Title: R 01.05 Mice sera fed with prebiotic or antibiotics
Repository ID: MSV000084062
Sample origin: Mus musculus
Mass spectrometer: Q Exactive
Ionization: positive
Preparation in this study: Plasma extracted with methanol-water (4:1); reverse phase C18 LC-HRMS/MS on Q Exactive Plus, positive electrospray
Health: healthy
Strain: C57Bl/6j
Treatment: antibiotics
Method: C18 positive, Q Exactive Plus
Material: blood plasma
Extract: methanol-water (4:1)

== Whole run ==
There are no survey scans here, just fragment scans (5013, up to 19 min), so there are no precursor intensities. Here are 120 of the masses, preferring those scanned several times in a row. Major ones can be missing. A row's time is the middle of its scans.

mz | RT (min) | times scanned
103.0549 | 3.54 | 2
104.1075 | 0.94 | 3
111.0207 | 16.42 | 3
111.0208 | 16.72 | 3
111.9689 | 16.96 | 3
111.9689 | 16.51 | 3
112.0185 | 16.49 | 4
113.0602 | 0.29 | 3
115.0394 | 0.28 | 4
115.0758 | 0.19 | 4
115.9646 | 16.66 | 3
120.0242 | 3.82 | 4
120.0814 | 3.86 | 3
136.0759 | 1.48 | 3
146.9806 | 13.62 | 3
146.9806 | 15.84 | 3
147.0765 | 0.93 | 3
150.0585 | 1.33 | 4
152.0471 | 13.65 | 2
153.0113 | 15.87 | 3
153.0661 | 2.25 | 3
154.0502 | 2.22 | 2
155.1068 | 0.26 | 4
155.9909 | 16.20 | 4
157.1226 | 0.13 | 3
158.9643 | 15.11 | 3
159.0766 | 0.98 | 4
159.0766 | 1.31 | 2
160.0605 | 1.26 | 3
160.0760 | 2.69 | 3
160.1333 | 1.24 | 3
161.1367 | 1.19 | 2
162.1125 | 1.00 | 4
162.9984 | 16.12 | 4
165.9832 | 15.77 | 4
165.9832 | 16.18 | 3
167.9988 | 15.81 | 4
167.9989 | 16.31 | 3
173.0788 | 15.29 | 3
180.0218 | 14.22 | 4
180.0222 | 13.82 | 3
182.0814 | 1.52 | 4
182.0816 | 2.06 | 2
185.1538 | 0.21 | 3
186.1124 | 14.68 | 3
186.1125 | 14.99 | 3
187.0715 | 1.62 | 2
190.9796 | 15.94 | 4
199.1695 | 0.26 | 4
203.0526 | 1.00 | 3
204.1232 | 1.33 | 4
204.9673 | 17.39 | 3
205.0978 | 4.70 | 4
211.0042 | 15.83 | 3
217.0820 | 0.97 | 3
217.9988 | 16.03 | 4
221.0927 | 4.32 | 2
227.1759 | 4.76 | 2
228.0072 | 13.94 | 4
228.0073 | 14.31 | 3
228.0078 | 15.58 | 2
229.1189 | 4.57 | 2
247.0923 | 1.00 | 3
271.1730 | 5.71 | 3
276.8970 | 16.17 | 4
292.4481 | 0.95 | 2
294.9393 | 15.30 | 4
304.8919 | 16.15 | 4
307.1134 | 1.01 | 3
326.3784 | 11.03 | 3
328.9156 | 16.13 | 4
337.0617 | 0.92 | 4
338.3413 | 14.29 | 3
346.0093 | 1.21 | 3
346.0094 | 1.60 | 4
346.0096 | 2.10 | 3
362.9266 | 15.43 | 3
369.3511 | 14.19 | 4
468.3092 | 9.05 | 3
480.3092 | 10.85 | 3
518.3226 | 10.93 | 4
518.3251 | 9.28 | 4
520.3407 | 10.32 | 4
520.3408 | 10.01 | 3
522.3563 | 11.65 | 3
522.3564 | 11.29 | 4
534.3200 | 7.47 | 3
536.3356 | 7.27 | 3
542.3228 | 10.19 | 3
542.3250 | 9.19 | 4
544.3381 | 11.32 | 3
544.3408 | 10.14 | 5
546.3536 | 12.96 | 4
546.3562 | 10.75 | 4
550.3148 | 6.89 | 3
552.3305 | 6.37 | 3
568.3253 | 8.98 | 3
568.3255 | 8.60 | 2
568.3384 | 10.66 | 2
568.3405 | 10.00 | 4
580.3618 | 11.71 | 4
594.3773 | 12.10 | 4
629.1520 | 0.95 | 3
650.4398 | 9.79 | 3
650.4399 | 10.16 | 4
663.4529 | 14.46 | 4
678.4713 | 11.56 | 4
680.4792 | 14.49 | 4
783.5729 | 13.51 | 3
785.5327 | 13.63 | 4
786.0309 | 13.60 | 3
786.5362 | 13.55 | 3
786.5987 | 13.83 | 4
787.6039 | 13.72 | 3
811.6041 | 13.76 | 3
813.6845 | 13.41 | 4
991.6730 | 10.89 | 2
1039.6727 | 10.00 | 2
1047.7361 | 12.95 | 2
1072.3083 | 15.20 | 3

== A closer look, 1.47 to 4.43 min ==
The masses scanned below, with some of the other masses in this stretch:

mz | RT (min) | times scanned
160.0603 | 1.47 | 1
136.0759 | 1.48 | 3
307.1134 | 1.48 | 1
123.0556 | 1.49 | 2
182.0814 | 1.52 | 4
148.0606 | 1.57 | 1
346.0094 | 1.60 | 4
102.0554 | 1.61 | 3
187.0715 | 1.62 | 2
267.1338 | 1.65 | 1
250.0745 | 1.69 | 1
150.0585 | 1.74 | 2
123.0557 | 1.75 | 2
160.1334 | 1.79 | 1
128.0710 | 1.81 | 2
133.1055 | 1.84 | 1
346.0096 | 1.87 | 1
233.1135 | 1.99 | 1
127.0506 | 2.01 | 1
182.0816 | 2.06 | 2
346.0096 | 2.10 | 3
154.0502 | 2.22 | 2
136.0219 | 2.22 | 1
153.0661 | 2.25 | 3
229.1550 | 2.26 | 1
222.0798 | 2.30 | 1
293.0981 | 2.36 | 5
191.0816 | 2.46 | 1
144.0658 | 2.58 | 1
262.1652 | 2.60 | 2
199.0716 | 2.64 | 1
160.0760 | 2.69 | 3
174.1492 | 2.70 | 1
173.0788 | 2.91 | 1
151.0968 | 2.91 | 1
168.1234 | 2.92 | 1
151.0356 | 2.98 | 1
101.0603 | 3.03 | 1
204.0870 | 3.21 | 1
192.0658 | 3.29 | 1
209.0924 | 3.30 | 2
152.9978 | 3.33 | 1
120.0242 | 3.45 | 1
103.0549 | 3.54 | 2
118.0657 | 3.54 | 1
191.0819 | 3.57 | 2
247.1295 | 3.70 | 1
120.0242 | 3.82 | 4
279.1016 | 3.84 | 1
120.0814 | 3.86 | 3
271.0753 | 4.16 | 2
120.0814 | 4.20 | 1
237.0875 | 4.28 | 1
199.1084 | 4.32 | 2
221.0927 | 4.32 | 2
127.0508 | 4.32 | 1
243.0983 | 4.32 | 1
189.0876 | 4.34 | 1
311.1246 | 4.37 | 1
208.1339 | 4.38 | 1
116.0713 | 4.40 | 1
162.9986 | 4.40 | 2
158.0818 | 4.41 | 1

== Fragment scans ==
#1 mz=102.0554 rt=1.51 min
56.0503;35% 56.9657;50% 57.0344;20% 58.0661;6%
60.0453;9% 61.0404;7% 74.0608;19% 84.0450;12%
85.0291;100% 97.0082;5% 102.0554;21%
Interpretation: The ion is C4H8NO2+. Possibly formed in the source.
Annotated peaks:
102.0554 C4H8NO2+ precursor
85.0291 C4H5O2+
84.0450 C4H6NO+
74.0608 C3H8NO+
60.0453 C2H6NO+
58.0661 C3H8N+
57.0344 C3H5O+
56.0503 C3H6N+

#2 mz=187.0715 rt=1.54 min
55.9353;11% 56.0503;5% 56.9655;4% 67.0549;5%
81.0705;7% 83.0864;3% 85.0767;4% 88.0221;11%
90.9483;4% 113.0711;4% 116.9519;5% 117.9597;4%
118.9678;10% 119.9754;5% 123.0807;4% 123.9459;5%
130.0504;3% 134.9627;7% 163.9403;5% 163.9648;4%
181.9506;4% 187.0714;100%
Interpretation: The ion is C7H11N2O4+. A better scan would help confirm this.

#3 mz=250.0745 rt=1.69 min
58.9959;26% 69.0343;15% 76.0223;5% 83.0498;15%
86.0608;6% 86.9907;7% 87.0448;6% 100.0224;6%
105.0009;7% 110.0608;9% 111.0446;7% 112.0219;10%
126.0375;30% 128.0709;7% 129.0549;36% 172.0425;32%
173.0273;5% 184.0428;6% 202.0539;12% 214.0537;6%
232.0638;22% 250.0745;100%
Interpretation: The ion is C9H16NO5S+. Likely class: Carboxylic acids and derivatives.
Annotated peaks:
250.0745 C9H16NO5S+ precursor
214.0537 C9H12NO3S+
202.0539 C8H12NO3S+
184.0428 C8H10NO2S+
173.0273 C7H9O3S+
129.0549 C6H9O3+
128.0709 C6H10NO2+
126.0375 C6H8NS+
112.0219 C5H6NS+
111.0446 C6H7O2+
110.0608 C6H8NO+
105.0009 C3H5O2S+
100.0224 C4H6NS+
87.0448 C4H7O2+
86.9907 C3H3OS+
86.0608 C4H8NO+
83.0498 C5H7O+
76.0223 C2H6NS+
69.0343 C4H5O+
58.9959 C2H3S+

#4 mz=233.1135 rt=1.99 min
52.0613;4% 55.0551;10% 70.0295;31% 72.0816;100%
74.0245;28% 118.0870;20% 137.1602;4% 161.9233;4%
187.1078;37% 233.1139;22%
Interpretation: C9H17N2O5+; most likely C9H16N2O5 as [M+H]+. No structure assigned.
Annotated peaks:
233.1139 C9H17N2O5+ precursor
187.1078 C8H15N2O3+
118.0870 C5H12NO2+
74.0245 C2H4NO2+
72.0816 C4H10N+
70.0295 C3H4NO+
55.0551 C4H7+
Chance of each structure for C9H16N2O5 [M+H]+:
CC(C)C(NC(=O)CC(N)C(=O)O)C(=O)O: 46%
Aspartyl-Valine, CC(C)C(NC(=O)C(N)CC(=O)O)C(=O)O: 17%
other: 37%

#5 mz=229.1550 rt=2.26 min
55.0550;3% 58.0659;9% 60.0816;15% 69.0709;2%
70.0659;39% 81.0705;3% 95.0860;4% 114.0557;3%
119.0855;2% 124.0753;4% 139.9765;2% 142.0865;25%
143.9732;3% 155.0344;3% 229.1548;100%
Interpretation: The ion is C11H21N2O3+. Likely class: Carboxylic acids and derivatives.
Annotated peaks:
229.1548 C11H21N2O3+ precursor
142.0865 C7H12NO2+
119.0855 C9H11+
114.0557 C5H8NO2+
95.0860 C7H11+
81.0705 C6H9+
70.0659 C4H8N+
69.0709 C5H9+
60.0816 C3H10N+
58.0659 C3H8N+
55.0550 C4H7+

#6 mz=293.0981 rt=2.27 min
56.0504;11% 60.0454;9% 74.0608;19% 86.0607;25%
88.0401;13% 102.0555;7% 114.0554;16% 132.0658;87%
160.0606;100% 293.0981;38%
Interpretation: EDTA, C10H16N2O8, [M+H]+, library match (level 2). SMILES O=C(O)CN(CCN(CC(=O)O)CC(=O)O)CC(=O)O. Class: Organic acids and derivatives / Carboxylic acids and derivatives.
Annotated peaks:
293.0981 C10H17N2O8+ precursor
160.0606 C6H10NO4+ (piece *CCN(CC(=O)O)CC(=O)O)
132.0658 C5H10NO3+
114.0554 C5H8NO2+
102.0555 C4H8NO2+
88.0401 C3H6NO2+
86.0607 C4H8NO+
74.0608 C3H8NO+
60.0454 C2H6NO+
56.0504 C3H6N+

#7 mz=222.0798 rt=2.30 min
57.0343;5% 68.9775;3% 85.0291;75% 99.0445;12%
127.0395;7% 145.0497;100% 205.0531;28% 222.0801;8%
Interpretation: The ion is C8H16NO4S+.
Annotated peaks:
222.0801 C8H16NO4S+ precursor
205.0531 C8H13O4S+
145.0497 C6H9O4+
127.0395 C6H7O3+
99.0445 C5H7O2+
85.0291 C4H5O2+
57.0343 C3H5O+

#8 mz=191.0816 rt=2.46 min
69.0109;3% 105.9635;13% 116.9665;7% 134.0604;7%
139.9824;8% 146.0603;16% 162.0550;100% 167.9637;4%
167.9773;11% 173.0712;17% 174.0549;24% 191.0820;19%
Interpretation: Tentative composition C10H11N2O2+. This ion alone may not settle the call.
Annotated peaks:
191.0820 C10H11N2O2+ precursor
173.0712 C10H9N2O+
162.0550 C9H8NO2+
146.0603 C9H8NO+
134.0604 C8H8NO+

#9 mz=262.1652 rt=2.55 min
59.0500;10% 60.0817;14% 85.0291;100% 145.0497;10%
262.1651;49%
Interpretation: [M+H]+ of CAR 5:0;O, C12H23NO5 (rule-based lipid annotation). Only the carbons, unsaturation and extra oxygens of the chain are known.
Annotated peaks:
262.1651 C12H24NO5+ precursor
145.0497 C6H9O4+
85.0291 C4H5O2+
60.0817 C3H10N+
59.0500 C3H7O+

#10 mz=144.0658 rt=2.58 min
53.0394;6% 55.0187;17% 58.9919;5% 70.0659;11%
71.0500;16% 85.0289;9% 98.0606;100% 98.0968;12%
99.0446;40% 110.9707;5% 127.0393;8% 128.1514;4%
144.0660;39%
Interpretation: The ion is C6H10NO3+.
Annotated peaks:
144.0660 C6H10NO3+ precursor
127.0393 C6H7O3+
99.0446 C5H7O2+
98.0606 C5H8NO+
85.0289 C4H5O2+
71.0500 C4H7O+
70.0659 C4H8N+
55.0187 C3H3O+
53.0394 C4H5+

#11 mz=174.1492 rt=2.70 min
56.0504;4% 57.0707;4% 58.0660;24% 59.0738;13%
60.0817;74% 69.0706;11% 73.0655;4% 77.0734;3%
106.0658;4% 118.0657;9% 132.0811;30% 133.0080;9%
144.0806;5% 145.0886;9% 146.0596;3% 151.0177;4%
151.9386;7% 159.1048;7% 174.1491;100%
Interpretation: The ion is C9H20NO2+.
Annotated peaks:
174.1491 C9H20NO2+ precursor
73.0655 C4H9O+
69.0706 C5H9+
60.0817 C3H10N+
58.0660 C3H8N+
57.0707 C4H9+
56.0504 C3H6N+
Chance of each structure for C9H19NO2 [M+H]+:
3-methyl-2-(trimethylammonio)pentanoate, CCC(C)C(C(=O)[O-])[N+](C)(C)C: 10%
[(1S)-1-carboxy-3-methylbutyl]-trimethylazanium, CC(C)CC(C(=O)[O-])[N+](C)(C)C: 3%
other: 87%

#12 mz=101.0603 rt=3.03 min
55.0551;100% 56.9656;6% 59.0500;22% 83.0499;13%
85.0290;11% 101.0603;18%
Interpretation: C5H9O2+; most likely C5H8O2 as [M+H]+. No structure assigned. Likely class: Lactones.
Annotated peaks:
101.0603 C5H9O2+ precursor
85.0290 C4H5O2+
83.0499 C5H7O+
59.0500 C3H7O+
55.0551 C4H7+
Chance of each structure for C5H8O2 [M+H]+:
5-valerolactone, O=C1CCCCO1: 23%
pent-2-enoic acid, CCC=CC(=O)O: 9%
4-ethyloxetan-2-one, CCC1CC(=O)O1: 5%
other: 63%

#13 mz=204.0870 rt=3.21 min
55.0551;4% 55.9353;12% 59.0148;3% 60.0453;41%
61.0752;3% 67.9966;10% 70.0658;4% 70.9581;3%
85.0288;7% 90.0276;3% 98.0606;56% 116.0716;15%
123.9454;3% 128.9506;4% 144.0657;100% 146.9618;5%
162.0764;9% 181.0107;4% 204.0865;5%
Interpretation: C8H14NO5+; most likely C8H13NO5 as [M+H]+. No structure assigned. Likely class: Carboxylic acids and derivatives.
Annotated peaks:
204.0865 C8H14NO5+ precursor
162.0764 C6H12NO4+
144.0657 C6H10NO3+
116.0716 C5H10NO2+
98.0606 C5H8NO+
85.0288 C4H5O2+
60.0453 C2H6NO+
Chance of each structure for C8H13NO5 [M+H]+:
2-[acetyl(methyl)amino]pentanedioic acid, CC(=O)N(C)C(CCC(=O)O)C(=O)O: 9%
N2-Acetyl-aminoadipate, CC(=O)NC(CCCC(=O)O)C(=O)O: 8%
other: 83%

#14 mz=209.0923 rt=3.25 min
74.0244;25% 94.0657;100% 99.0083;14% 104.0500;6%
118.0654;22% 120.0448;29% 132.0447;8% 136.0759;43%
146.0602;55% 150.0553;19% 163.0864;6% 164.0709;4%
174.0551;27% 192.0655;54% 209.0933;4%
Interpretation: Putatively Kynurenine (C10H12N2O3, [M+H]+): Nc1ccccc1C(=O)CC(N)C(=O)O.
Annotated peaks:
209.0933 C10H13N2O3+ precursor
174.0551 C10H8NO2+
164.0709 C9H10NO2+
150.0553 C8H8NO2+
146.0602 C9H8NO+
136.0759 C8H10NO+ (piece *CC(=O)c1ccccc1N)
132.0447 C8H6NO+
120.0448 C7H6NO+ (piece *C(=O)c1ccccc1N)
118.0654 C8H8N+
104.0500 C7H6N+
99.0083 C4H3O3+
94.0657 C6H8N+ (piece *c1ccccc1N)
74.0244 C2H4NO2+

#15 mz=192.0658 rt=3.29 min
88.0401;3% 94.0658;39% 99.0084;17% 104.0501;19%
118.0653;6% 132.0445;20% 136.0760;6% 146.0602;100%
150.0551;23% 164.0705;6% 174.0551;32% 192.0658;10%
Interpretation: Comes out with scan 14, and the two masses fit one molecule, C10H12N2O3, as [M+H]+ there and [M+H-NH3]+ here. That would make the ion C10H10NO3+.
Annotated peaks:
192.0658 C10H10NO3+ precursor
174.0551 C10H8NO2+
150.0551 C8H8NO2+
146.0602 C9H8NO+
136.0760 C8H10NO+
132.0445 C8H6NO+
118.0653 C8H8N+
104.0501 C7H6N+
99.0084 C4H3O3+
94.0658 C6H8N+

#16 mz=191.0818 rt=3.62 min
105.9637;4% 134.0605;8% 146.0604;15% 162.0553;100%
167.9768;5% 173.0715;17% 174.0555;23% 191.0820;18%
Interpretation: The ion is C10H11N2O2+.
Annotated peaks:
191.0820 C10H11N2O2+ precursor
174.0555 C10H8NO2+
173.0715 C10H9N2O+
162.0553 C9H8NO2+
146.0604 C9H8NO+
134.0605 C8H8NO+

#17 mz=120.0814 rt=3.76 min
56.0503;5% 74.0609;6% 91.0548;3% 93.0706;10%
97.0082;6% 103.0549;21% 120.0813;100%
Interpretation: The ion is C8H10N+.
Annotated peaks:
120.0813 C8H10N+ precursor
103.0549 C8H7+
93.0706 C7H9+
91.0548 C7H7+
56.0503 C3H6N+

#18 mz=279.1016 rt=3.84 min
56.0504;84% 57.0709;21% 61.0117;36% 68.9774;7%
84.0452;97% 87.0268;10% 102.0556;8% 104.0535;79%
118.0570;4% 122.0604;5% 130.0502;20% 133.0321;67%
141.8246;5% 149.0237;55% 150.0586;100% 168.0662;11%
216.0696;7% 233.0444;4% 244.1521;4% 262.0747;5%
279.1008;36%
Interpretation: Neutral formula C10H18N2O5S ([M+H]+); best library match gamma-Glutamylmethionine, SMILES CSCCC(N=C(O)CCC(N)C(=O)O)C(=O)O.
Annotated peaks:
279.1008 C10H19N2O5S+ precursor
168.0662 C8H10NO3+
150.0586 C5H12NO2S+
149.0237 C8H5O3+
133.0321 C5H9O2S+ (piece *C(CCSC)C(=O)O)
130.0502 C5H8NO3+
122.0604 C7H8NO+
104.0535 C4H10NS+
102.0556 C4H8NO2+ (piece *CCC(N)C(=O)O)
87.0268 C4H7S+
84.0452 C4H6NO+
61.0117 C2H5S+
56.0504 C3H6N+

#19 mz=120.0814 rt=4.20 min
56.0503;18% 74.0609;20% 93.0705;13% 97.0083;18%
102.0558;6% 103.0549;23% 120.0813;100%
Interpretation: The ion is C8H10N+.
Annotated peaks:
120.0813 C8H10N+ precursor
103.0549 C8H7+
93.0705 C7H9+
56.0503 C3H6N+

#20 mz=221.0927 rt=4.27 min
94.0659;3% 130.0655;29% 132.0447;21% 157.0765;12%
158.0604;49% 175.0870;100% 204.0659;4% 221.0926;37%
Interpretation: C11H13N2O3+; most likely C11H12N2O3 as [M+H]+. No structure assigned. Likely class: Indoles and derivatives.
Annotated peaks:
221.0926 C11H13N2O3+ precursor
204.0659 C11H10NO3+
175.0870 C10H11N2O+
158.0604 C10H8NO+
157.0765 C10H9N2+
132.0447 C8H6NO+
130.0655 C9H8N+
Chance of each structure for C11H12N2O3 [M+H]+:
Oxindolylalanine, NC(CC1C(=O)Nc2ccccc21)C(=O)O: 45%
O=C(O)C1CC2c3ccccc3NOC2N1: 4%
2-(3-amino-2-oxo-3,4-dihydro-1H-quinolin-4-yl)acetic acid, NC1C(=O)Nc2ccccc2C1CC(=O)O: 4%
O=C(O)C1CC2(O)c3ccccc3NC2N1: 3%
other: 44%

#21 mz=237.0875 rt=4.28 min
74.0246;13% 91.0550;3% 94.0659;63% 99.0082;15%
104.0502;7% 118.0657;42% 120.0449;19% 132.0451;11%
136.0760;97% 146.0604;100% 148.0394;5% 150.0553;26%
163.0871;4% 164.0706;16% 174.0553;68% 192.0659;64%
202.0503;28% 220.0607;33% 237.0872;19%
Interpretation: [M+H]+ of Formylkynurenine (C11H12N2O4); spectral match. O=CNc1ccccc1C(=O)CC(N)C(=O)O.
Annotated peaks:
237.0872 C11H13N2O4+ precursor
220.0607 C11H10NO4+
202.0503 C11H8NO3+
192.0659 C10H10NO3+
174.0553 C10H8NO2+
164.0706 C9H10NO2+ (piece *CC(=O)c1ccccc1NC=O)
163.0871 C9H11N2O+
150.0553 C8H8NO2+ (piece *C(=O)c1ccccc1NC=O)
148.0394 C8H6NO2+ (piece *C(=O)c1ccccc1NC=O)
146.0604 C9H8NO+
136.0760 C8H10NO+
132.0451 C8H6NO+
120.0449 C7H6NO+ (piece *c1ccccc1NC=O)
118.0657 C8H8N+
104.0502 C7H6N+
99.0082 C4H3O3+
94.0659 C6H8N+
91.0550 C7H7+
74.0246 C2H4NO2+

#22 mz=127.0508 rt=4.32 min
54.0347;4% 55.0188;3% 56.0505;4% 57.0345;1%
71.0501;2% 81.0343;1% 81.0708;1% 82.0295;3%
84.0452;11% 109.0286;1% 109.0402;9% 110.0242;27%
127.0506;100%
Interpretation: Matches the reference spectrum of Thymine. Formula C5H6N2O2, ion [M+H]+, structure Cc1c[nH]c(=O)[nH]c1=O. Regioisomers cannot be ruled out by MS2. Class: Organoheterocyclic compounds > Diazines.
Annotated peaks:
127.0506 C5H7N2O2+ precursor
110.0242 C5H4NO2+
109.0402 C5H5N2O+
84.0452 C4H6NO+
82.0295 C4H4NO+
56.0505 C3H6N+
54.0347 C3H4N+

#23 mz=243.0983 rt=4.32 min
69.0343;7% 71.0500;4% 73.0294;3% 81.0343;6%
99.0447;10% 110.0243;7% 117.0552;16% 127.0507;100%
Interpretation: Putatively Thymidine (C10H14N2O5, [M+H]+): Cc1cn(C2CC(O)C(CO)O2)c(=O)nc1O. Class: Nucleosides, nucleotides, and analogues / Pyrimidine nucleosides.
Annotated peaks:
127.0507 C5H7N2O2+ (piece *n1cc(C)c(O)nc1=O)
117.0552 C5H9O3+ (piece *C1CC(O)C(CO)O1)
110.0243 C5H4NO2+
99.0447 C5H7O2+
81.0343 C5H5O+
73.0294 C3H5O2+
71.0500 C4H7O+
69.0343 C4H5O+

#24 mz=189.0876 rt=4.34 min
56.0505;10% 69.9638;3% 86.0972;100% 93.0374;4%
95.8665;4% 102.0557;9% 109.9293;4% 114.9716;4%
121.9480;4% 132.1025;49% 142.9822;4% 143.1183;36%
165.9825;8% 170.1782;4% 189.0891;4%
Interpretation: The ion is C7H13N2O4+. Possibly formed in the source.
Annotated peaks:
189.0891 C7H13N2O4+ precursor
102.0557 C4H8NO2+
86.0972 C5H12N+
56.0505 C3H6N+

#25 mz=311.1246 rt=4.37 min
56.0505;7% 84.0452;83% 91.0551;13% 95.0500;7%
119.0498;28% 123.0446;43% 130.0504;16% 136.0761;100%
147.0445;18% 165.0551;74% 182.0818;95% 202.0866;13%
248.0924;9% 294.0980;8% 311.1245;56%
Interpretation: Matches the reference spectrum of Glutamyltyrosine. Formula C14H18N2O6, ion [M+H]+, structure NC(CCC(=O)NC(Cc1ccc(O)cc1)C(=O)O)C(=O)O. (Organic acids and derivatives / Carboxylic acids and derivatives).
Annotated peaks:
311.1245 C14H19N2O6+ precursor
294.0980 C14H16NO6+
248.0924 C13H14NO4+
202.0866 C12H12NO2+
182.0818 C9H12NO3+ (piece *NC(Cc1ccc(O)cc1)C(=O)O)
165.0551 C9H9O3+ (piece *C(Cc1ccc(O)cc1)C(=O)O)
147.0445 C9H7O2+
136.0761 C8H10NO+ tyrosine immonium
130.0504 C5H8NO3+ (piece *C(=O)CCC(N)C(=O)O)
123.0446 C7H7O2+
119.0498 C8H7O+
95.0500 C6H7O+ (piece *c1ccc(O)cc1)
91.0551 C7H7+ benzyl/tropylium
84.0452 C4H6NO+

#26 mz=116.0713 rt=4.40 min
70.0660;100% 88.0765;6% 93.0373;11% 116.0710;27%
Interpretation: The ion is C5H10NO2+. Possibly formed in the source.
Annotated peaks:
116.0710 C5H10NO2+ precursor
88.0765 C4H10NO+
70.0660 C4H8N+

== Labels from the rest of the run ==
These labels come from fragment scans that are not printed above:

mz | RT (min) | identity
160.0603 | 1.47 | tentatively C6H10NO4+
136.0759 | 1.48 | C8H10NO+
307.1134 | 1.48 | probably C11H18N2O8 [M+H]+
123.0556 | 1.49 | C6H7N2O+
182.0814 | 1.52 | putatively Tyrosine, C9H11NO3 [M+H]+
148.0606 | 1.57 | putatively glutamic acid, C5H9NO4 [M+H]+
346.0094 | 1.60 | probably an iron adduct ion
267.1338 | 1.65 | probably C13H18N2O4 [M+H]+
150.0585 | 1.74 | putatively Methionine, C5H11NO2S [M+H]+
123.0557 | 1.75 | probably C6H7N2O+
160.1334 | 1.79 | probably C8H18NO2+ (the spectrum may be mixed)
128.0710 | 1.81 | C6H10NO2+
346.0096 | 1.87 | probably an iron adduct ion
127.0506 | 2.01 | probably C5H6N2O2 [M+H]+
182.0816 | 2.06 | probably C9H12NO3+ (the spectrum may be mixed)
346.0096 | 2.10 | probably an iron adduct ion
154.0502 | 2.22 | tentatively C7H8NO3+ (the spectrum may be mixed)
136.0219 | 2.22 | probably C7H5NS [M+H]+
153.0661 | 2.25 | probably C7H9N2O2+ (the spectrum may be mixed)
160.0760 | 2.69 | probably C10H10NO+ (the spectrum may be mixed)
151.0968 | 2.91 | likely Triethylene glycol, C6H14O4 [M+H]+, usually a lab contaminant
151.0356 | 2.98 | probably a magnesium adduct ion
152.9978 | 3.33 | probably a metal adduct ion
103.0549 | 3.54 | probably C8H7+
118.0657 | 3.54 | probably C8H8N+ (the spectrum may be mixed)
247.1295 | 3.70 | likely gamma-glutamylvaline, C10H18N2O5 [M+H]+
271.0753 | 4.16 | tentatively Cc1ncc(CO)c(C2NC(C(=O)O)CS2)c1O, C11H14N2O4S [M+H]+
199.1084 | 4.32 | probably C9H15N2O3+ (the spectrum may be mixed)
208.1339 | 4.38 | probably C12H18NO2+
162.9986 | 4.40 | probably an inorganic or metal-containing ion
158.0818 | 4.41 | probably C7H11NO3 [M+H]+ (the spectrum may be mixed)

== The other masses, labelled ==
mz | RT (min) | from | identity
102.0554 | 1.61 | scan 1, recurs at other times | C4H8NO2+ (perhaps background, or a peak's tail)
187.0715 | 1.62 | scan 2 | probably C7H11N2O4+
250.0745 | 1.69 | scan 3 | C9H16NO5S+
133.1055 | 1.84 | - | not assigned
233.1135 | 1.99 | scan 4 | probably C9H16N2O5 [M+H]+
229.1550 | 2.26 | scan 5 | C11H21N2O3+
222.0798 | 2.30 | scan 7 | C8H16NO4S+
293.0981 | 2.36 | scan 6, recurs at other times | putatively EDTA, C10H16N2O8 [M+H]+, usually a lab contaminant (perhaps background, or a peak's tail)
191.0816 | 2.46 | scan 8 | tentatively C10H11N2O2+
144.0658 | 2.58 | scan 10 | C6H10NO3+
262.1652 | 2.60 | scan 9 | CAR 5:0;O, C12H23NO5 [M+H]+
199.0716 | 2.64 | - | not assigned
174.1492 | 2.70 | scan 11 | C9H20NO2+
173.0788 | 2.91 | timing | probably [M+Na]+ of the molecule that gives 151.0968 (likely Triethylene glycol), usually a lab contaminant
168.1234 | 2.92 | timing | probably [M+NH4]+ of the molecule that gives 151.0968 (likely Triethylene glycol), usually a lab contaminant
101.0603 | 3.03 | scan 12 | probably C5H8O2 [M+H]+
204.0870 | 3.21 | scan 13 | probably C8H13NO5 [M+H]+
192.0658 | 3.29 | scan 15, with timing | probably [M+H-NH3]+ of the molecule that gives 209.0924 (putatively Kynurenine)
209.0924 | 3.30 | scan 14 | putatively Kynurenine, C10H12N2O3 [M+H]+
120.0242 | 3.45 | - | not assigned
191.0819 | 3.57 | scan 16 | C10H11N2O2+
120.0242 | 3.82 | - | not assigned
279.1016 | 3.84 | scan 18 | putatively gamma-Glutamylmethionine, C10H18N2O5S [M+H]+
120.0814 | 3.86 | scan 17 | C8H10N+
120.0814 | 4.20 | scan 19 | C8H10N+
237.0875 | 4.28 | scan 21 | putatively Formylkynurenine, C11H12N2O4 [M+H]+
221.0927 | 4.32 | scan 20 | probably C11H12N2O3 [M+H]+
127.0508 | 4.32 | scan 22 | putatively Thymine, C5H6N2O2 [M+H]+
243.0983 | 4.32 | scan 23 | putatively Thymidine, C10H14N2O5 [M+H]+
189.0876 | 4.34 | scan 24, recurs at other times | probably C7H13N2O4+ (perhaps background, or a peak's tail)
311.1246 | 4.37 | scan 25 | putatively Glutamyltyrosine, C14H18N2O6 [M+H]+
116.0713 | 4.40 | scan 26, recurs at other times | C5H10NO2+ (perhaps background, or a peak's tail)

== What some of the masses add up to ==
- At 2.91 min, 3 masses probably come from one molecule, likely Triethylene glycol (C6H14O4), usually a lab contaminant: 151.0968 [M+H]+, 173.0788 [M+Na]+ and 168.1234 [M+NH4]+.
- At 3.30 min, 2 masses probably come from one molecule, putatively Kynurenine (C10H12N2O3): 209.0924 [M+H]+ and 192.0658 [M+H-NH3]+.